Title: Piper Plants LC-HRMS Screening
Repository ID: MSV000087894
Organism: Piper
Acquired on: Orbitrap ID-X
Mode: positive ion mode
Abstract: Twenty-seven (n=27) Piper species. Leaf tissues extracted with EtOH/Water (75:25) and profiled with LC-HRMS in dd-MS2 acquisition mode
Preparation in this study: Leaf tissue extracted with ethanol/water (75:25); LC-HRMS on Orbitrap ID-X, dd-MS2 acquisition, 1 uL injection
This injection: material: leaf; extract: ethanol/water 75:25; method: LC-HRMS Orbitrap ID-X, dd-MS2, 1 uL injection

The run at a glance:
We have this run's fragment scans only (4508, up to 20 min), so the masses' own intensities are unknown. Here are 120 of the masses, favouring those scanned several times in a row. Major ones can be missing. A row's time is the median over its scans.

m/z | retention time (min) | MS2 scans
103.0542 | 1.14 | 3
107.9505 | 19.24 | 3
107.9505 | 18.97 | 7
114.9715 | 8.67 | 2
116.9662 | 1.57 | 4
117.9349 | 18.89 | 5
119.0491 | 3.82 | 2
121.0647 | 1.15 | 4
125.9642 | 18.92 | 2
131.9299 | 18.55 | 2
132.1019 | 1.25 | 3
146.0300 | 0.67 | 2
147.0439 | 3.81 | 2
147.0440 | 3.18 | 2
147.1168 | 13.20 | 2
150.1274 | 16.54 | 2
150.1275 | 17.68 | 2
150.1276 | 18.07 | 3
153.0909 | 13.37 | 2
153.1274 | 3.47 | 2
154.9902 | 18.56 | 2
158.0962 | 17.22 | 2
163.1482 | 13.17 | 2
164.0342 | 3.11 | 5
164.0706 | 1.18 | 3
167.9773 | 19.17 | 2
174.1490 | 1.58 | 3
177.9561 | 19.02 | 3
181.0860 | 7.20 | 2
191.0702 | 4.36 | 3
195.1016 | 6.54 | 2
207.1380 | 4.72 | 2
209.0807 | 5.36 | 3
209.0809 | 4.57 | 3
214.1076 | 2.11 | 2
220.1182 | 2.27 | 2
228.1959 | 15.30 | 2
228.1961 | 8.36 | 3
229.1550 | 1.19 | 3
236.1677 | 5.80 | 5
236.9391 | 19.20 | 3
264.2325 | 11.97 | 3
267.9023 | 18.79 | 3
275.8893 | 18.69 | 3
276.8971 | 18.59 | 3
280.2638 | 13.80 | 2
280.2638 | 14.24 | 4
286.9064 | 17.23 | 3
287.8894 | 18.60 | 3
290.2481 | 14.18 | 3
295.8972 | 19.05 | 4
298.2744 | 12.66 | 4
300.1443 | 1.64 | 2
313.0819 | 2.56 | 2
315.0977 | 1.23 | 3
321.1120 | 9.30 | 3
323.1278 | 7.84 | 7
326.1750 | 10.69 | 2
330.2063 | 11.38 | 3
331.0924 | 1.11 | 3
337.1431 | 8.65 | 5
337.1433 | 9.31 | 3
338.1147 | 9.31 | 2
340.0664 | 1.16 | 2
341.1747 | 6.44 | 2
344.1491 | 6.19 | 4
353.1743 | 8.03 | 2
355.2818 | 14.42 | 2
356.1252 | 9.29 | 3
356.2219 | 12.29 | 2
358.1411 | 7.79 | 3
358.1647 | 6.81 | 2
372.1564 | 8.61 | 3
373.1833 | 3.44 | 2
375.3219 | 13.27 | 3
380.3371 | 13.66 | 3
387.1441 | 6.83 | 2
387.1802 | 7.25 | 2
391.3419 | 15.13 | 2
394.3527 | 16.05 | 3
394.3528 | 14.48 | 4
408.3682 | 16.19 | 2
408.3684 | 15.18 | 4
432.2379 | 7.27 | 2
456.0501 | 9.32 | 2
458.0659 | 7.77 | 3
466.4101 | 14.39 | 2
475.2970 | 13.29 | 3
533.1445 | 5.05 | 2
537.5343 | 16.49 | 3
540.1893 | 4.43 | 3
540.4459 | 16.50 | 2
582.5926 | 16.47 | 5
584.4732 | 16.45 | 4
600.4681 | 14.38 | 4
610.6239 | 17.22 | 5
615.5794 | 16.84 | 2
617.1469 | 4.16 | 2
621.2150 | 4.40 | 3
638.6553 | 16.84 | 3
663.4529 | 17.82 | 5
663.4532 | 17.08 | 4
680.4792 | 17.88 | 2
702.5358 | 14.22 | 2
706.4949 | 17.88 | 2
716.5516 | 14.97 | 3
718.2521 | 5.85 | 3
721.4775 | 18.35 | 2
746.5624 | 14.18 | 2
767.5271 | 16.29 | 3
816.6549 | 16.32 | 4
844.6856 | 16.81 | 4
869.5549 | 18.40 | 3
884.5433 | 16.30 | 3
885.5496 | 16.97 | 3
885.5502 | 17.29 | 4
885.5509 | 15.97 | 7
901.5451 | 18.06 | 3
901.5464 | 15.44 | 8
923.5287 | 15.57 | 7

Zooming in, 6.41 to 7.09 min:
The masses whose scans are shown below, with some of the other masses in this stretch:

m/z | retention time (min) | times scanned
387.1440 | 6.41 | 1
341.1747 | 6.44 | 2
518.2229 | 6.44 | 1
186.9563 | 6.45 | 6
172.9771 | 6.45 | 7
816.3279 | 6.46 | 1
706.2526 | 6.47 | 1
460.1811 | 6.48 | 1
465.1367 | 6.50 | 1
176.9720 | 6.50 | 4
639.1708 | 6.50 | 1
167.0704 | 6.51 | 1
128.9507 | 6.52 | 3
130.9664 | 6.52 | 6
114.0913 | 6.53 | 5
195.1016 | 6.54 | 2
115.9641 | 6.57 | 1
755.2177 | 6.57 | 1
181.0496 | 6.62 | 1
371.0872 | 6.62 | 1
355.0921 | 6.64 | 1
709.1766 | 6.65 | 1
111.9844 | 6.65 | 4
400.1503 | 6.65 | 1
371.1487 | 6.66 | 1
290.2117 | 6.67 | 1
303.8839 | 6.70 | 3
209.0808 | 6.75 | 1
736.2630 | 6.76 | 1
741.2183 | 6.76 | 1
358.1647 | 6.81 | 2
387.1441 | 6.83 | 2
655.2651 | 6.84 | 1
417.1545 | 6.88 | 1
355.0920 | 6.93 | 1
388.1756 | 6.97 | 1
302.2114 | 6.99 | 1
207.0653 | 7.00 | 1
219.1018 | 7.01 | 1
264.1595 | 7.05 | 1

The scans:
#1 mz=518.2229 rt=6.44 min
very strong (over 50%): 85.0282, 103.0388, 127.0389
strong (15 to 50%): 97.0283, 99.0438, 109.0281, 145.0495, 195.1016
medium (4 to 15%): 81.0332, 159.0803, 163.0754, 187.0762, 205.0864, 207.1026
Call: Likely formula C23H32O12 ([M+NH4]+, ion C23H36NO12+). Class: Saccharolipids.
Assigned peaks: 81.0332 = C5H5O+; 85.0282 = C4H5O2+; 97.0283 = C5H5O2+; 99.0438 = C5H7O2+; 103.0388 = C4H7O3+; 109.0281 = C6H5O2+; 127.0389 = C6H7O3+; 145.0495 = C6H9O4+; 159.0803 = C11H11O+; 163.0754 = C10H11O2+; 195.1016 = C11H15O3+; 205.0864 = C12H13O3+
Ranked candidates for C23H32O12 [M+NH4]+: C=CCc1cc(OC)c(OC2OC(COC(=O)CC(C)(O)CC(=O)O)C(O)C(O)C2O)c(OC)c1 (in silico): 13%; not listed: 87%

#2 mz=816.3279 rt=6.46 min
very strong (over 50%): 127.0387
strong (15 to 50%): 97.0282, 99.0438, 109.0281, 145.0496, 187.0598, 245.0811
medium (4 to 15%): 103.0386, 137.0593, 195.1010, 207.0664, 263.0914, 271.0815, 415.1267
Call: Best ion formula, uncertain: C37H54NO19+.
Assigned peaks: 97.0282 = C5H5O2+; 99.0438 = C5H7O2+; 103.0386 = C4H7O3+; 109.0281 = C6H5O2+; 127.0387 = C6H7O3+; 137.0593 = C8H9O2+; 145.0496 = C6H9O4+; 187.0598 = C8H11O5+; 195.1010 = C11H15O3+; 245.0811 = C14H13O4+; 263.0914 = C14H15O5+; 271.0815 = C12H15O7+; 415.1267 = C21H21NO8+•

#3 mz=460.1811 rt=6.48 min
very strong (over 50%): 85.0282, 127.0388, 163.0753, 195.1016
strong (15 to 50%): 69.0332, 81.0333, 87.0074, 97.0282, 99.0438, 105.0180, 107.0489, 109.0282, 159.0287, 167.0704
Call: Likely formula C20H26O11 ([M+NH4]+, ion C20H30NO11+).
Assigned peaks: 69.0332 = C4H5O+; 81.0333 = C5H5O+; 85.0282 = C4H5O2+; 87.0074 = C3H3O3+; 97.0282 = C5H5O2+; 99.0438 = C5H7O2+; 105.0180 = C3H5O4+; 107.0489 = C7H7O+; 109.0282 = C6H5O2+; 127.0388 = C6H7O3+; 159.0287 = C6H7O5+; 163.0753 = C10H11O2+; 167.0704 = C9H11O3+; 195.1016 = C11H15O3+
Ranked candidates for C20H26O11 [M+NH4]+: C=CCc1cc(OC)c(OC2OC(COC(=O)CC(=O)O)C(O)C(O)C2O)c(OC)c1 (in silico): 11%; not listed: 89%

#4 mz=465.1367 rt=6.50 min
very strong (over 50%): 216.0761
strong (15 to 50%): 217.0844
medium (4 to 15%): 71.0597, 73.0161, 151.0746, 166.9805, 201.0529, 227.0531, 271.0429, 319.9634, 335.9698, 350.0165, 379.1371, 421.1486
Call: Elutes with scan 3, and the two masses fit one molecule, C20H26O11, as [M+NH4]+ there and [M+Na]+ here. That would make the ion C20H26NaO11+.
Assigned peaks: 151.0746 = C9H11O2+; 216.0761 = C11H13NaO3+•; 227.0531 = C8H12NaO6+; 271.0429 = C9H12NaO8+

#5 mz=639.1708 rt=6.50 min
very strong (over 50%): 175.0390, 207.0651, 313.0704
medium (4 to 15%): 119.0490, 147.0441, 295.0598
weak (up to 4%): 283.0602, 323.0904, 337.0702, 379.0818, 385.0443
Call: [M+H]+ of C32H30O14; a weak lead is COc1cc(C=CC(=O)OC2C(c3c(O)cc4oc(-c5ccc(O)cc5)cc(=O)c4c3O)OC(CO)C(O)C2O)cc(OC)c1O or something close to it. Class: Flavonoids.
Assigned peaks: 119.0490 = C8H7O+; 147.0441 = C9H7O2+; 175.0390 = C10H7O3+; 207.0651 = C11H11O4+; 295.0598 = C17H11O5+; 313.0704 = C17H13O6+
Ranked candidates for C32H30O14 [M+H]+: COc1cc(C=CC(=O)OC2C(c3c(O)cc4oc(-c5ccc(O)cc5)cc(=O)c4c3O)OC(CO)C(O)C2O)cc(OC)c1O: 35%; COc1cc(C=CC(=O)Oc2cc3oc(-c4ccc(O)cc4)cc(=O)c3c(O)c2C2OC(CO)C(O)C(O)C2O)cc(OC)c1O: 4%; COc1cc(C=CC(=O)OCC2OC(c3c(O)cc4oc(-c5ccc(O)cc5)cc(=O)c4c3O)C(O)C(O)C2O)cc(OC)c1O (in silico): 3%; not listed: 58%

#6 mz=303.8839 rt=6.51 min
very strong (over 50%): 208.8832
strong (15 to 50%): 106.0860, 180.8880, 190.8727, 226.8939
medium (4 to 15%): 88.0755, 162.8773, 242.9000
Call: Likely inorganic or metal-containing ion.

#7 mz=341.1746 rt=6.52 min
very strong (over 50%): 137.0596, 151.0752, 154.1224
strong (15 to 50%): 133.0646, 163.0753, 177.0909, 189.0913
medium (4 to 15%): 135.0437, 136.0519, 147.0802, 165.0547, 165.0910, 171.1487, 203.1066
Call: Ion formula C21H25O4+; adduct and structure open.
Assigned peaks: 133.0646 = C9H9O+; 135.0437 = C8H7O2+; 136.0519 = C8H8O2+•; 137.0596 = C8H9O2+; 147.0802 = C10H11O+; 151.0752 = C9H11O2+; 163.0753 = C10H11O2+; 165.0547 = C9H9O3+; 165.0910 = C10H13O2+; 177.0909 = C11H13O2+; 189.0913 = C12H13O2+; 203.1066 = C13H15O2+

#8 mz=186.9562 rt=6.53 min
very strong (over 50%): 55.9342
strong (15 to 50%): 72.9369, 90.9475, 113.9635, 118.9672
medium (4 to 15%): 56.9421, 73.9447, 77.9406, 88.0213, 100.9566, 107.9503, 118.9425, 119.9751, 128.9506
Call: Likely inorganic or metal-containing ion.

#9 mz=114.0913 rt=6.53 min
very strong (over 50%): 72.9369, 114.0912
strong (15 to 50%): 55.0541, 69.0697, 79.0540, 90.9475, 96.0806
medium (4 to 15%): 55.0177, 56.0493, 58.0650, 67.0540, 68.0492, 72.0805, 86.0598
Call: Likely formula C6H11NO ([M+H]+, ion C6H12NO+).

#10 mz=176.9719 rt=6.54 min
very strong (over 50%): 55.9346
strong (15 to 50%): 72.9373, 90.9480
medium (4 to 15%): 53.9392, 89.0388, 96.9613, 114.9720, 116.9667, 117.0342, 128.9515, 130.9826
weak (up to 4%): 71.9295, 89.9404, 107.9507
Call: Likely inorganic or metal-containing ion.

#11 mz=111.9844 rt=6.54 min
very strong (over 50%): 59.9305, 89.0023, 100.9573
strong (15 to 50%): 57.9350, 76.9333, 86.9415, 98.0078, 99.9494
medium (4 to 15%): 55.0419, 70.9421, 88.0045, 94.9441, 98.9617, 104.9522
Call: Likely inorganic or metal-containing ion.

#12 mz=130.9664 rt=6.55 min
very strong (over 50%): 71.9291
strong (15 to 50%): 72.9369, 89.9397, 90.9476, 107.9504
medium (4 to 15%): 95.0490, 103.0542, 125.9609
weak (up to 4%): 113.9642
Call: Likely inorganic or metal-containing ion.

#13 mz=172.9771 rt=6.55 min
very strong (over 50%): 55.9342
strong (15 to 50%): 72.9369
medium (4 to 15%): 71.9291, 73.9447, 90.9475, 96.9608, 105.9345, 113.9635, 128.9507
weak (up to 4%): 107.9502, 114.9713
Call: Likely inorganic or metal-containing ion.

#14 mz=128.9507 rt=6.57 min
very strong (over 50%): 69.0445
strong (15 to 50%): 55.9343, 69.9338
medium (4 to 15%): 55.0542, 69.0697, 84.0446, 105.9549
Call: Best ion formula, uncertain: C2H3Cl2O2+. The call may need more than this one scan. Much of the strong signal is not assigned to this ion.

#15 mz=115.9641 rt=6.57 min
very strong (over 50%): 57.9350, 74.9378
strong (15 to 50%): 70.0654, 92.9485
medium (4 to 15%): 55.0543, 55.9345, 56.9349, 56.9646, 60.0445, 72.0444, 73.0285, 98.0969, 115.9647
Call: Probably not a sample metabolite as such: nickel adduct ion, NiC2H4NO+.

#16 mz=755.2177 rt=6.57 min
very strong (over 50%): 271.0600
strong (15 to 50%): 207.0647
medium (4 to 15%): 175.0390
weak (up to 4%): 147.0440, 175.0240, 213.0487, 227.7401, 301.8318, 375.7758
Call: Ion formula C37H39O17+; adduct and structure open. Class: Flavonoids. This scan alone may not settle the call.
Assigned peaks: 175.0390 = C10H7O3+; 207.0647 = C11H11O4+; 271.0600 = C15H11O5+

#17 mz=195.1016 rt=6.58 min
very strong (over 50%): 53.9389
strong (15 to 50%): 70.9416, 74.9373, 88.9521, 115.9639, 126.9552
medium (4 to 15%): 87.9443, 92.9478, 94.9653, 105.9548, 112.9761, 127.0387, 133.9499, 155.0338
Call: Ion formula C11H15O3+; adduct and structure open. This scan alone may not settle the call. Much of the strong signal is not assigned to this ion.

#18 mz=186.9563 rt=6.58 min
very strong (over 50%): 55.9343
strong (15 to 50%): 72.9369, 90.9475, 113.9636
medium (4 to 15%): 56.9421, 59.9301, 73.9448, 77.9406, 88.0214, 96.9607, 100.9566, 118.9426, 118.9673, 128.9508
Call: Likely inorganic or metal-containing ion.

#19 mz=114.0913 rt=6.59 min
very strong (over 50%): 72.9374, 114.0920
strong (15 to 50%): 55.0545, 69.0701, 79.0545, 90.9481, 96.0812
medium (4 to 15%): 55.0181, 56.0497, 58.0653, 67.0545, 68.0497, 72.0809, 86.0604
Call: Likely formula C6H11NO ([M+H]+, ion C6H12NO+).

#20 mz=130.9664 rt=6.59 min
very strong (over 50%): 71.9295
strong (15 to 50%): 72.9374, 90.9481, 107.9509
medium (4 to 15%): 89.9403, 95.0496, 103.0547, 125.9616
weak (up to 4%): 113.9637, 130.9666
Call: Likely inorganic or metal-containing ion.

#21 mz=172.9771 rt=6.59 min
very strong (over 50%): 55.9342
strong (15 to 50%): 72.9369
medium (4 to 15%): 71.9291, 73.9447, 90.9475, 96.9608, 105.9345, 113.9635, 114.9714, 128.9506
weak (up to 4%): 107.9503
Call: Likely inorganic or metal-containing ion.

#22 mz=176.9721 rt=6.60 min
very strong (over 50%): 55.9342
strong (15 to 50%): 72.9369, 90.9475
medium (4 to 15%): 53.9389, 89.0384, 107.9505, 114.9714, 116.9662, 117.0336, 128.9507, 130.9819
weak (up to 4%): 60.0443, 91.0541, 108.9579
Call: Likely inorganic or metal-containing ion.

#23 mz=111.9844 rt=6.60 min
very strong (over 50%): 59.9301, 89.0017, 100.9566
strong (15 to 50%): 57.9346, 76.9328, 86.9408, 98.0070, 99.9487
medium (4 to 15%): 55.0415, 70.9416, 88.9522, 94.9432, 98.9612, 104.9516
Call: Likely inorganic or metal-containing ion.

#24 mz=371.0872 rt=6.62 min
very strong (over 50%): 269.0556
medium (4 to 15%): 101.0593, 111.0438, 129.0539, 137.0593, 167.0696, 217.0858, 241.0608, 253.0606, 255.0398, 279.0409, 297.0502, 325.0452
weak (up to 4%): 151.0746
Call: Best ion formula, uncertain: C18H15N2O7+.
Assigned peaks: 111.0438 = C6H7O2+; 129.0539 = C6H9O3+; 137.0593 = C8H9O2+; 241.0608 = C13H9N2O3+; 253.0606 = C14H9N2O3+; 255.0398 = C13H7N2O4+; 269.0556 = C14H9N2O4+; 297.0502 = C15H9N2O5+; 325.0452 = C16H9N2O6+

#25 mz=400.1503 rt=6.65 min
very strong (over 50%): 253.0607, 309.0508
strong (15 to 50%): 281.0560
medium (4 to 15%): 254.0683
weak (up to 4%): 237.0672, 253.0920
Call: Best ion formula, uncertain: C20H22N3O6+.
Assigned peaks: 253.0607 = C14H9N2O3+; 281.0560 = C15H9N2O4+

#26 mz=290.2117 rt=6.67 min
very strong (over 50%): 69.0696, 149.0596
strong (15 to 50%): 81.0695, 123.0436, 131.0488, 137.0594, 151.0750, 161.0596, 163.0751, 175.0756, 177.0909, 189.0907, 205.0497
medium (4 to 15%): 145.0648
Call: Ion formula C18H28NO2+; adduct and structure open.
Assigned peaks: 69.0696 = C5H9+; 81.0695 = C6H9+; 123.0436 = C7H7O2+; 131.0488 = C9H7O+; 137.0594 = C8H9O2+; 145.0648 = C10H9O+; 149.0596 = C9H9O2+; 151.0750 = C9H11O2+; 161.0596 = C10H9O2+; 163.0751 = C10H11O2+; 175.0756 = C11H11O2+; 177.0909 = C11H13O2+; 189.0907 = C12H13O2+

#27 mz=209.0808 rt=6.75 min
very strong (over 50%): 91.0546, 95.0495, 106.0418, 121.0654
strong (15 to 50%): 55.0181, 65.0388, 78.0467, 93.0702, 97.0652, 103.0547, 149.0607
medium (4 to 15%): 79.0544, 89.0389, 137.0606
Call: Likely formula C11H12O4 ([M+H]+, ion C11H13O4+).
Assigned peaks: 55.0181 = C3H3O+; 65.0388 = C5H5+; 78.0467 = C6H6+•; 79.0544 = C6H7+; 89.0389 = C7H5+; 91.0546 = C7H7+; 93.0702 = C7H9+; 95.0495 = C6H7O+; 97.0652 = C6H9O+; 103.0547 = C8H7+; 106.0418 = C7H6O+•; 121.0654 = C8H9O+

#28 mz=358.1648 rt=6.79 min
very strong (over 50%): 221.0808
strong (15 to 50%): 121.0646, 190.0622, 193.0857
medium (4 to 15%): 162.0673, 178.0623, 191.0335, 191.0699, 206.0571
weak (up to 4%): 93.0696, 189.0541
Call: Ion formula C20H24NO5+; adduct and structure open. Class: Cinnamic acids and derivatives.
Assigned peaks: 121.0646 = C8H9O+; 190.0622 = C11H10O3+•; 191.0335 = C10H7O4+; 191.0699 = C11H11O3+; 193.0857 = C11H13O3+; 206.0571 = C11H10O4+•; 221.0808 = C12H13O4+

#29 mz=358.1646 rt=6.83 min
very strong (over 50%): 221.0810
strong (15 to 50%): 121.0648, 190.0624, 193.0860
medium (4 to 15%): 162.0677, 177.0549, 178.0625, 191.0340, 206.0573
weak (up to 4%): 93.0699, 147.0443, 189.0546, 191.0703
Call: Ion formula C20H24NO5+; adduct and structure open. Class: Cinnamic acids and derivatives.
Assigned peaks: 121.0648 = C8H9O+; 177.0549 = C10H9O3+; 190.0624 = C11H10O3+•; 191.0340 = C10H7O4+; 193.0860 = C11H13O3+; 206.0573 = C11H10O4+•; 221.0810 = C12H13O4+

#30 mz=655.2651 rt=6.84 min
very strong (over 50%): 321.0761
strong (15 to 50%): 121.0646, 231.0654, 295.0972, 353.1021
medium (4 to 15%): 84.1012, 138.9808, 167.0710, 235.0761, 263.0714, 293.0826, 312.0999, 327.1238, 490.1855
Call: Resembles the [M+H]+ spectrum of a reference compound (COc1cc(C2c3c(cc(OC)c(O)c3OC)C=C(C(=O)NCCc3ccc(O)cc3)C2C(=O)NCCc2ccc(O)cc2)cc(OC)c1O, m/z 685.2756); the precursor differs by -CH2O. That gives C37H38N2O9 ([M+H]+). The link is tentative.
Assigned peaks: 121.0646 = C8H9O+; 231.0654 = C13H11O4+; 295.0972 = C18H15O4+; 321.0761 = C19H13O5+; 327.1238 = C22H17NO2+•; 353.1021 = C20H17O6+; 490.1855 = C28H28NO7+

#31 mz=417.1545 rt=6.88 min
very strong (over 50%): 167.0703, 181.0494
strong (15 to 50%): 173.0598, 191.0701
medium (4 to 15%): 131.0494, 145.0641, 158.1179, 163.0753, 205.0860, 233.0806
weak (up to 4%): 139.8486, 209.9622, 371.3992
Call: [M+H-H2O]+ of C22H26O9; best candidate, uncertain: Ciwujiatone, COc1cc(C(=O)C2COC(c3cc(OC)c(O)c(OC)c3)C2CO)cc(OC)c1O. Class: Furanoid lignans.
Assigned peaks: 131.0494 = C9H7O+; 145.0641 = C10H9O+; 163.0753 = C10H11O2+; 167.0703 = C9H11O3+; 173.0598 = C11H9O2+; 181.0494 = C9H9O4+; 191.0701 = C11H11O3+; 205.0860 = C12H13O3+; 233.0806 = C13H13O4+
Ranked candidates for C22H26O9 [M+H-H2O]+: Ciwujiatone, COc1cc(C(=O)C2COC(c3cc(OC)c(O)c(OC)c3)C2CO)cc(OC)c1O: 58%; COc1cc(C2OCC3C2COC3(O)c2cc(OC)c(O)c(OC)c2)cc(OC)c1O (in silico): 3%; not listed: 39%

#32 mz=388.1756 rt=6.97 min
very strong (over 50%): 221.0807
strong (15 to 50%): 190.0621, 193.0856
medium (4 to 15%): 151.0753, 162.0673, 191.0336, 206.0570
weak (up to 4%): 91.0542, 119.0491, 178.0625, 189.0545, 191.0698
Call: Ion formula C21H26NO6+; adduct and structure open. Class: Cinnamic acids and derivatives.
Assigned peaks: 151.0753 = C9H11O2+; 190.0621 = C11H10O3+•; 191.0336 = C10H7O4+; 193.0856 = C11H13O3+; 221.0807 = C12H13O4+

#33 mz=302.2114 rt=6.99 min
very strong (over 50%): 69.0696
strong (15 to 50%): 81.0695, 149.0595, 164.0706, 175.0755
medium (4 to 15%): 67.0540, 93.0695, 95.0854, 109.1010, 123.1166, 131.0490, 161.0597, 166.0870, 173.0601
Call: Likely formula C19H27NO2 ([M+H]+, ion C19H28NO2+).
Assigned peaks: 67.0540 = C5H7+; 69.0696 = C5H9+; 81.0695 = C6H9+; 93.0695 = C7H9+; 95.0854 = C7H11+; 109.1010 = C8H13+; 123.1166 = C9H15+; 131.0490 = C9H7O+; 149.0595 = C9H9O2+; 161.0597 = C10H9O2+; 164.0706 = C9H10NO2+; 173.0601 = C11H9O2+; 175.0755 = C11H11O2+
Ranked candidates for C19H27NO2 [M+H]+: CC(C)=CCCC(C)=CCC1NCCc2cc(O)c(O)cc21 (in silico): 19%; not listed: 81%

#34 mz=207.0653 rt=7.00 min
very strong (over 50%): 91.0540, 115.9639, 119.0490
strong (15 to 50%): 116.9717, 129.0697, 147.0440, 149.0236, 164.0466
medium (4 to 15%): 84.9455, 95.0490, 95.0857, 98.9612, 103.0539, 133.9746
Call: Ion formula C11H11O4+; adduct and structure open.
Assigned peaks: 91.0540 = C7H7+; 95.0490 = C6H7O+; 103.0539 = C8H7+; 119.0490 = C8H7O+; 129.0697 = C10H9+; 147.0440 = C9H7O2+; 149.0236 = C8H5O3+; 164.0466 = C9H8O3+•

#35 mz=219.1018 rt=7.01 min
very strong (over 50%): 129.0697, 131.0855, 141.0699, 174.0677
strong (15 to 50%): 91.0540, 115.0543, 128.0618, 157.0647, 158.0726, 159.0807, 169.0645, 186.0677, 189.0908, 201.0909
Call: Ion formula C13H15O3+; adduct and structure open.
Assigned peaks: 91.0540 = C7H7+; 115.0543 = C9H7+; 128.0618 = C10H8+•; 129.0697 = C10H9+; 131.0855 = C10H11+; 141.0699 = C11H9+; 157.0647 = C11H9O+; 158.0726 = C11H10O+•; 159.0807 = C11H11O+; 169.0645 = C12H9O+; 174.0677 = C11H10O2+•; 186.0677 = C12H10O2+•; 189.0908 = C12H13O2+; 201.0909 = C13H13O2+

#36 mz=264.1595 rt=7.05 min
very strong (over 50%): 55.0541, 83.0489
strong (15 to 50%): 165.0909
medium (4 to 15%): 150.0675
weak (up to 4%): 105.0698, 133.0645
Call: Ion formula C15H22NO3+; adduct and structure open. Class: Benzene and substituted derivatives.
Assigned peaks: 55.0541 = C4H7+; 83.0489 = C5H7O+; 165.0909 = C10H13O2+

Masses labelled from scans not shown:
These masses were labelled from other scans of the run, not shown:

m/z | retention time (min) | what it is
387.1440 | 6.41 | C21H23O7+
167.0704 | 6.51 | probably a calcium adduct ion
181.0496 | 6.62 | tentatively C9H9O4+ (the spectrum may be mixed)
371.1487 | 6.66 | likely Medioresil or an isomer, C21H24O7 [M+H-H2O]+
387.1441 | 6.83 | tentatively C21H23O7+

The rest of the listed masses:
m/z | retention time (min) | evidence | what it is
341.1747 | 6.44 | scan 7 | C21H25O4+
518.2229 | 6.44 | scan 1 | probably C23H32O12 [M+NH4]+
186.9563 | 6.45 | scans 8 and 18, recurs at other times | probably an inorganic or metal-containing ion (perhaps background, or a peak's tail)
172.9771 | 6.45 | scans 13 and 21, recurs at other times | probably an inorganic or metal-containing ion (perhaps background, or a peak's tail)
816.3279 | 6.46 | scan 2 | tentatively C37H54NO19+
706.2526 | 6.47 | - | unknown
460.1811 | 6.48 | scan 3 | probably C20H26O11 [M+NH4]+
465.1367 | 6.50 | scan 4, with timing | probably [M+Na]+ of the molecule that gives 460.1811 (C20H26O11)
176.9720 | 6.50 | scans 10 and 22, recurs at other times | probably an inorganic or metal-containing ion (perhaps background, or a peak's tail)
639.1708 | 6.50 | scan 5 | tentatively COc1cc(C=CC(=O)OC2C(c3c(O)cc4oc(-c5ccc(O)cc5)cc(=O)c4c3O)OC(CO)C(O)C2O)cc(OC)c1O or an isomer, C32H30O14 [M+H]+
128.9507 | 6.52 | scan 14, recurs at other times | tentatively C2H3Cl2O2+ (the spectrum may be mixed) (perhaps background, or a peak's tail)
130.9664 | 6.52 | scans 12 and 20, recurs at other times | probably an inorganic or metal-containing ion (perhaps background, or a peak's tail)
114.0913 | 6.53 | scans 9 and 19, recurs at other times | probably C6H11NO [M+H]+ (perhaps background, or a peak's tail)
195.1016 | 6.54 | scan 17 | probably C11H15O3+ (the spectrum may be mixed)
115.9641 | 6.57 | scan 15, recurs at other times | probably a nickel adduct ion (perhaps background, or a peak's tail)
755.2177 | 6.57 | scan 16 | probably C37H39O17+
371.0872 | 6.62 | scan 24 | tentatively C18H15N2O7+
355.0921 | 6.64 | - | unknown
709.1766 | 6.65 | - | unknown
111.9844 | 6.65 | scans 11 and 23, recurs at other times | probably an inorganic or metal-containing ion (perhaps background, or a peak's tail)
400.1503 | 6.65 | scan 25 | tentatively C20H22N3O6+
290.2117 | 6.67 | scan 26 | C18H28NO2+
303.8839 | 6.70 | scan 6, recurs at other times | probably an inorganic or metal-containing ion (perhaps background, or a peak's tail)
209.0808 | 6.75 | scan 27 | probably C11H12O4 [M+H]+
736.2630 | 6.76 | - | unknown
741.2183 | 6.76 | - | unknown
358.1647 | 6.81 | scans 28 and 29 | C20H24NO5+
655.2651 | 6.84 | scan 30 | probably C37H38N2O9 [M+H]+
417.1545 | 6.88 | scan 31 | tentatively Ciwujiatone, C22H26O9 [M+H-H2O]+
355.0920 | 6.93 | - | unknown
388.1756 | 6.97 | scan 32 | C21H26NO6+
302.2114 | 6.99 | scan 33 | probably C19H27NO2 [M+H]+
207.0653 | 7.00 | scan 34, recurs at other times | C11H11O4+ (perhaps background, or a peak's tail)
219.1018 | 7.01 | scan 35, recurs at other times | C13H15O3+ (perhaps background, or a peak's tail)
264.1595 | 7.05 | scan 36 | C15H22NO3+

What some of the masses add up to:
- At 6.48 min, 2 masses probably come from one molecule, C20H26O11: 460.1811 [M+NH4]+ and 465.1367 [M+Na]+.